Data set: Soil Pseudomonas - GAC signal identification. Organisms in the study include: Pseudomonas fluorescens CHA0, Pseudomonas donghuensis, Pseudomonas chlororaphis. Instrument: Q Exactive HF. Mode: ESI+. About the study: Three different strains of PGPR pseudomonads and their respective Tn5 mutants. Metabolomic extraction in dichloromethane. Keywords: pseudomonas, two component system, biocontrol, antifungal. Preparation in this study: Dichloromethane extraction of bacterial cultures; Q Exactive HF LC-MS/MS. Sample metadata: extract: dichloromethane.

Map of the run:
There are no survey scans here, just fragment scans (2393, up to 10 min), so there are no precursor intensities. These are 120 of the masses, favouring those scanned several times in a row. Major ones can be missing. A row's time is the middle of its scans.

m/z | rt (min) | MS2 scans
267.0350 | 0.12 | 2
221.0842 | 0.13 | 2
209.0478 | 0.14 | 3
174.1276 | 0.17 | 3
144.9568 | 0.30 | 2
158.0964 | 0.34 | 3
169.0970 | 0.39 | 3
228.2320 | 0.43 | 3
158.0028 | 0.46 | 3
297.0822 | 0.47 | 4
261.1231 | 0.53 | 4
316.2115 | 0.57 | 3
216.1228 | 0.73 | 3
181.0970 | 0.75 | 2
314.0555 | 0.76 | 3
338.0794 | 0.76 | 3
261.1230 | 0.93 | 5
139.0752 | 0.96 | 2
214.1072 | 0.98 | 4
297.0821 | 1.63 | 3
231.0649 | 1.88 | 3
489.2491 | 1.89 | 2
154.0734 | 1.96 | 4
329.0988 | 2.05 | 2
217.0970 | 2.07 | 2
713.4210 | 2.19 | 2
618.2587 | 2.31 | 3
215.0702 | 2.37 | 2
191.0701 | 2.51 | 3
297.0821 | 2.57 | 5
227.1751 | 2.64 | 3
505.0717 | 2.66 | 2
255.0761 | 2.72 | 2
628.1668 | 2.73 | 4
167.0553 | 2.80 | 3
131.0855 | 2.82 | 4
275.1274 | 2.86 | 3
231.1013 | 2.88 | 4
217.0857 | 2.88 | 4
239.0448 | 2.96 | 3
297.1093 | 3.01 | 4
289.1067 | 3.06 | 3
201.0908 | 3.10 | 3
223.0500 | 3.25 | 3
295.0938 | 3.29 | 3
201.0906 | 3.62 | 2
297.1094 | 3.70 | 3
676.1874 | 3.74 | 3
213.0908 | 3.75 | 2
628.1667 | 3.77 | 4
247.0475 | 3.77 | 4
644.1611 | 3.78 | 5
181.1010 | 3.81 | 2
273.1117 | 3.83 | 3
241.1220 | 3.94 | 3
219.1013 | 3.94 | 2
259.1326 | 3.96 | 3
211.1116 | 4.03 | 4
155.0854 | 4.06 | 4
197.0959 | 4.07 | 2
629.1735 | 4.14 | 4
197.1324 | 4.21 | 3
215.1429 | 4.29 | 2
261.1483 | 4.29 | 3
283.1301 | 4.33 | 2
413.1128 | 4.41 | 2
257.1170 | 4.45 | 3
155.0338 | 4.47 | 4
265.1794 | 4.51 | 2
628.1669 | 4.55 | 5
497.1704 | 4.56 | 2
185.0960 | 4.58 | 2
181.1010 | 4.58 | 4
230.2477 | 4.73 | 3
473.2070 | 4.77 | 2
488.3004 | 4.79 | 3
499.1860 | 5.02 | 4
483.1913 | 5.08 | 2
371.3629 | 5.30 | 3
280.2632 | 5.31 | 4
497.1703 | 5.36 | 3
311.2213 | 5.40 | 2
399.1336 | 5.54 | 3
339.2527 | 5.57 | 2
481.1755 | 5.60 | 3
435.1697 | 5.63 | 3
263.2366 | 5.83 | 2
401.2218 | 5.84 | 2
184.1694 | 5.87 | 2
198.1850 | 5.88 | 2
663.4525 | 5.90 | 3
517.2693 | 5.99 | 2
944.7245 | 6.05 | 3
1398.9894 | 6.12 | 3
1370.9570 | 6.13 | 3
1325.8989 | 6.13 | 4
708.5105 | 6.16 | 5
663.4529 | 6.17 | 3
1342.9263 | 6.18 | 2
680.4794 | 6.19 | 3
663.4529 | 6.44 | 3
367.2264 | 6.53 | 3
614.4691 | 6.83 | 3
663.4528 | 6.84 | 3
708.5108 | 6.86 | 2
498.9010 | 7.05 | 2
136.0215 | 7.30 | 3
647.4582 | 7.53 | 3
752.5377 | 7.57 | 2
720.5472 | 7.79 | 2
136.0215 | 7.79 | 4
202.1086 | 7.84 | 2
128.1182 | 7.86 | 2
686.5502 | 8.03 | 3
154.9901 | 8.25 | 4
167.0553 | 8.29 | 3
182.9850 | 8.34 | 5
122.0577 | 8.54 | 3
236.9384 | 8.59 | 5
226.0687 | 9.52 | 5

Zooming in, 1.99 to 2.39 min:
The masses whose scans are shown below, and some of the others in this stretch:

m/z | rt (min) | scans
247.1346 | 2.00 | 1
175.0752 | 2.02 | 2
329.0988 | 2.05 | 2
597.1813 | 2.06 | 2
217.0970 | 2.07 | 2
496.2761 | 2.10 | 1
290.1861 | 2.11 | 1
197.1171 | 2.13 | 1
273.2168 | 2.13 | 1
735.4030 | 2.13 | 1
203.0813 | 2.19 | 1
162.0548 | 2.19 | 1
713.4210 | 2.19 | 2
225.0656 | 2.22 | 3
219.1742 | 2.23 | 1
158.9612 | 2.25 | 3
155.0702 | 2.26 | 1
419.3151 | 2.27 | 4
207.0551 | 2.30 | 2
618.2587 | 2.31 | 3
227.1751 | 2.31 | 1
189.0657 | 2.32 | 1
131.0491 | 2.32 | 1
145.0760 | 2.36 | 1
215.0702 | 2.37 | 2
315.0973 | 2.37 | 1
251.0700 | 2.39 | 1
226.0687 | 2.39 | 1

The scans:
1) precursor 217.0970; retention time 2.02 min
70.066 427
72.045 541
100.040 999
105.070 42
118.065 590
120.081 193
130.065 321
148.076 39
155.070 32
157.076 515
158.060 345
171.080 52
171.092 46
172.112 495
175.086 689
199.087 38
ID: Tentatively N-Acetyl-beta-oxotryptamine, CC(=O)NCC(=O)c1c[nH]c2ccccc12 (C12H12N2O2, [M+H]+). (p = 0.69).
Peak assignments: 175.086 C10H11N2O+ (loss of C2H2O); 171.092 C11H11N2+ (loss of CH2O2); 158.060 C10H8NO+ (loss of C2H5NO); 157.076 C10H9N2+ (loss of C2H4O2); 130.065 C9H8N+ (loss of C3H5NO2); 120.081 C8H10N+ (loss of C4H3NO2); 118.065 C8H8N+ (loss of C4H5NO2); 105.070 C8H9+; 100.040 C4H6NO2+; 72.045 C3H6NO+; 70.066 C4H8N+
Ranked candidates for C12H12N2O2 [M+H]+: 0.69 N-Acetyl-beta-oxotryptamine, CC(=O)NCC(=O)c1c[nH]c2ccccc12; 0.04 N-[(1S)-1-(1H-indol-3-yl)-2-oxoethyl]acetamide, CC(=O)NC(C=O)c1c[nH]c2ccccc12; 0.27 other

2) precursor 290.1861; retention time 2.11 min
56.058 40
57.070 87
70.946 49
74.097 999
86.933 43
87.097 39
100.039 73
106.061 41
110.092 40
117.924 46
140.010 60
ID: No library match. Ranked ion formulas (unconfirmed): C16H24N3O2+, score 0.46. Low-mass fragments fit 100.039 C4H6NO2+, 74.097 C4H12N+.

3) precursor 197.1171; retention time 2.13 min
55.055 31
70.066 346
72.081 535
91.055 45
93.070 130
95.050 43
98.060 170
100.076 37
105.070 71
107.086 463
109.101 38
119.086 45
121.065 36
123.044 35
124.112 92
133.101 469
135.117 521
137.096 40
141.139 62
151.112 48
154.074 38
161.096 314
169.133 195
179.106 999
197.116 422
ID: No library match. No confident formula. Losses from the precursor: H2O to 179.106, 2 H2O to 161.096, CH2O2 + H2O to 133.101. Low-mass fragments fit 135.117 C10H15+, 133.101 C10H13+, 124.112 C8H14N+, 107.086 C8H11+, 105.070 C8H9+, 93.070 C7H9+, 72.081 C4H10N+.

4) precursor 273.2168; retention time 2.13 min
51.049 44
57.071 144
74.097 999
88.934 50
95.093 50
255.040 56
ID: Best ion formula, uncertain: C14H29N2O3+. (p = 0.58).
Peak assignments: 74.097 C4H12N+; 57.071 C4H9+

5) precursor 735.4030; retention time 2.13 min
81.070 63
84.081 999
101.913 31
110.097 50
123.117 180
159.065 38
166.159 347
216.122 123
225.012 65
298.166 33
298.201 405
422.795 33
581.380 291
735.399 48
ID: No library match. No confident formula. Low-mass fragments fit 166.159 C11H20N+, 123.117 C9H15+, 110.097 C7H12N+, 84.081 C5H10N+, 81.070 C6H9+. Often a marker: 84.081 (lysine or pipecolate immonium); isomers are possible.

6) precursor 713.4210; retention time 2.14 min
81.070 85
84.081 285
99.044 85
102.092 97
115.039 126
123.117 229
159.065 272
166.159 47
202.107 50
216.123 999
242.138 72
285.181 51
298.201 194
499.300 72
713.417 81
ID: Best ion formula, uncertain: C36H61N2O12+. (p = 0.67).
Peak assignments: 713.417 precursor; 298.201 C16H28NO4+; 285.181 C14H25N2O4+; 216.123 C10H18NO4+; 202.107 C9H16NO4+; 166.159 C11H20N+; 159.065 C7H11O4+; 123.117 C9H15+; 115.039 C5H7O3+; 102.092 C5H12NO+; 99.044 C5H7O2+; 84.081 C5H10N+; 81.070 C6H9+

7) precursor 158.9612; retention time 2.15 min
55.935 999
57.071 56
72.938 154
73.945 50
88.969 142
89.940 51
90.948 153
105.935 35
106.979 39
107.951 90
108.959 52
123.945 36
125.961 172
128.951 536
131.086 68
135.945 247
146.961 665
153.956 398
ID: Likely inorganic or metal-containing ion. (p = 0.80)

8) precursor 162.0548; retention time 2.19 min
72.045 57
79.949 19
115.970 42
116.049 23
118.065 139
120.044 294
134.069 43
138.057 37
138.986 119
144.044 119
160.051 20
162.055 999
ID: C9H8NO2+; most likely C9H7NO2 as [M+H]+. No structure assigned. (p = 0.80).
Peak assignments: 144.044 C9H6NO+ (loss of H2O); 120.044 C7H6NO+ (loss of C2H2O); 118.065 C8H8N+ (loss of CO2); 116.049 C8H6N+ (loss of CH2O2)

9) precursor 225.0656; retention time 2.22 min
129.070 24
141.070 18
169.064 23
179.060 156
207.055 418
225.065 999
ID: Likely phenazine-1-carboxylic acid, O=C(O)c1cccc2nc3ccccc3nc12 (C13H8N2O2, [M+H]+). (p = 0.90).
Peak assignments: 225.065 precursor; 207.055 C13H7N2O+ (loss of H2O); 179.060 C12H7N2+ (loss of CH2O2); 169.064 C12H9O+ (loss of CN2O); 141.070 C11H9+ (loss of C2N2O2); 129.070 C10H9+ (loss of C3N2O2)
Ranked candidates for C13H8N2O2 [M+H]+: 0.90 phenazine-1-carboxylic acid, O=C(O)c1cccc2nc3ccccc3nc12; 0.10 other

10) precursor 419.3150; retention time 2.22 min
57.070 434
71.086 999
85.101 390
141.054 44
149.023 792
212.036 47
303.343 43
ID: C26H43O4+; most likely C26H42O4 as [M+H]+. No structure assigned. (p = 0.98). Likely class: Benzene and substituted derivatives.
Peak assignments: 149.023 C8H5O3+; 85.101 C6H13+; 71.086 C5H11+; 57.070 C4H9+

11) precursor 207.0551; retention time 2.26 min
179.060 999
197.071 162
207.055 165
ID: The ion is C13H7N2O+. (p = 1.00).
Peak assignments: 207.055 precursor; 179.060 C12H7N2+ (loss of CO)

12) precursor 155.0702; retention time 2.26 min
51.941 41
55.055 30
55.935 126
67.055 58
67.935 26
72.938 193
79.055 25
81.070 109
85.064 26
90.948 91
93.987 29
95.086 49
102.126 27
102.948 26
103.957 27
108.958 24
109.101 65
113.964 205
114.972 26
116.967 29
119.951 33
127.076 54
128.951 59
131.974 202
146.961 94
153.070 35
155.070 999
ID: The ion is C8H11O3+. This scan alone may not settle the call.

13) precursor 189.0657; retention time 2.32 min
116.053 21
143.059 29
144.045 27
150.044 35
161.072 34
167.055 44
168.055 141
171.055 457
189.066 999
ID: Best ion formula, uncertain: C10H9N2O2+. This spectrum alone may not be enough to confirm it. (p = 0.83).
Peak assignments: 189.066 precursor; 171.055 C10H7N2O+ (loss of H2O); 161.072 C9H9N2O+ (loss of CO); 144.045 C9H6NO+ (loss of CH3NO)
Ranked candidates for C10H8N2O2 [M+H]+: 0.28 6-(6-oxo-1H-pyridin-2-yl)-1H-pyridin-2-one, O=c1cccc(-c2cccc(=O)[nH]2)[nH]1; 0.06 5-(6-oxo-1H-pyridin-3-yl)-1H-pyridin-2-one, O=c1ccc(-c2ccc(=O)[nH]c2)c[nH]1; 0.04 O=c1[nH]cc2c3c(c[nH]c(=O)c13)CC2; 0.62 other

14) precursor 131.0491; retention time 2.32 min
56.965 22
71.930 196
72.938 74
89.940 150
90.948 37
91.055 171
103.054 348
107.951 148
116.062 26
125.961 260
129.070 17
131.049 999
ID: Tentatively Cinnamic acid, O=C(O)C=Cc1ccccc1 (C9H8O2, [M+H-H2O]+).

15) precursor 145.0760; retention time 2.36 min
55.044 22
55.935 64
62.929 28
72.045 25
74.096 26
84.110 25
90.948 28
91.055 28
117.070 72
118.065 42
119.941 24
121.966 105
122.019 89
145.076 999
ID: Best ion formula, uncertain: C9H9N2+. This spectrum alone may not be enough to confirm it.

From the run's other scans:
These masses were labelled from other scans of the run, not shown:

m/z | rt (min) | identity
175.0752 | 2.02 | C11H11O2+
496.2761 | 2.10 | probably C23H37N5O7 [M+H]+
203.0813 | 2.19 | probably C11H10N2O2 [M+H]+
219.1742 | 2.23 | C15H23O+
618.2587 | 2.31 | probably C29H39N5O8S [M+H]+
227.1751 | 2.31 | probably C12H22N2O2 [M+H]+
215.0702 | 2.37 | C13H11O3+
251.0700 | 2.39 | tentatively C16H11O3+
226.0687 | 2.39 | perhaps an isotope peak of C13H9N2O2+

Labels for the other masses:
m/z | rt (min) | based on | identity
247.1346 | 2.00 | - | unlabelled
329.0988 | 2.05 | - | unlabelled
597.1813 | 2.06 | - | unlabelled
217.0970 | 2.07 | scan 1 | tentatively N-Acetyl-beta-oxotryptamine, C12H12N2O2 [M+H]+
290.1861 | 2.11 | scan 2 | unlabelled
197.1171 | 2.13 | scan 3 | unlabelled
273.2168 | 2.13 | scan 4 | tentatively C14H29N2O3+
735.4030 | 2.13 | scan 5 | unlabelled
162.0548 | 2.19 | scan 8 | probably C9H7NO2 [M+H]+
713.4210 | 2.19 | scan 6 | tentatively C36H61N2O12+
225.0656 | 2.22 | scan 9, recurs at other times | likely phenazine-1-carboxylic acid, C13H8N2O2 [M+H]+ (perhaps background, or a peak's tail)
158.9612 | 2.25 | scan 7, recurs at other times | probably an inorganic or metal-containing ion (perhaps background, or a peak's tail)
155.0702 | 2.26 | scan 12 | probably C8H11O3+
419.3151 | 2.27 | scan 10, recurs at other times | probably C26H42O4 [M+H]+ (perhaps background, or a peak's tail)
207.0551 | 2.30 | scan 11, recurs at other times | C13H7N2O+ (perhaps background, or a peak's tail)
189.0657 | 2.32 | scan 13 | tentatively C10H9N2O2+
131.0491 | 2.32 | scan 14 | tentatively Cinnamic acid, C9H8O2 [M+H-H2O]+
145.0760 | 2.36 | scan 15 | tentatively C9H9N2+
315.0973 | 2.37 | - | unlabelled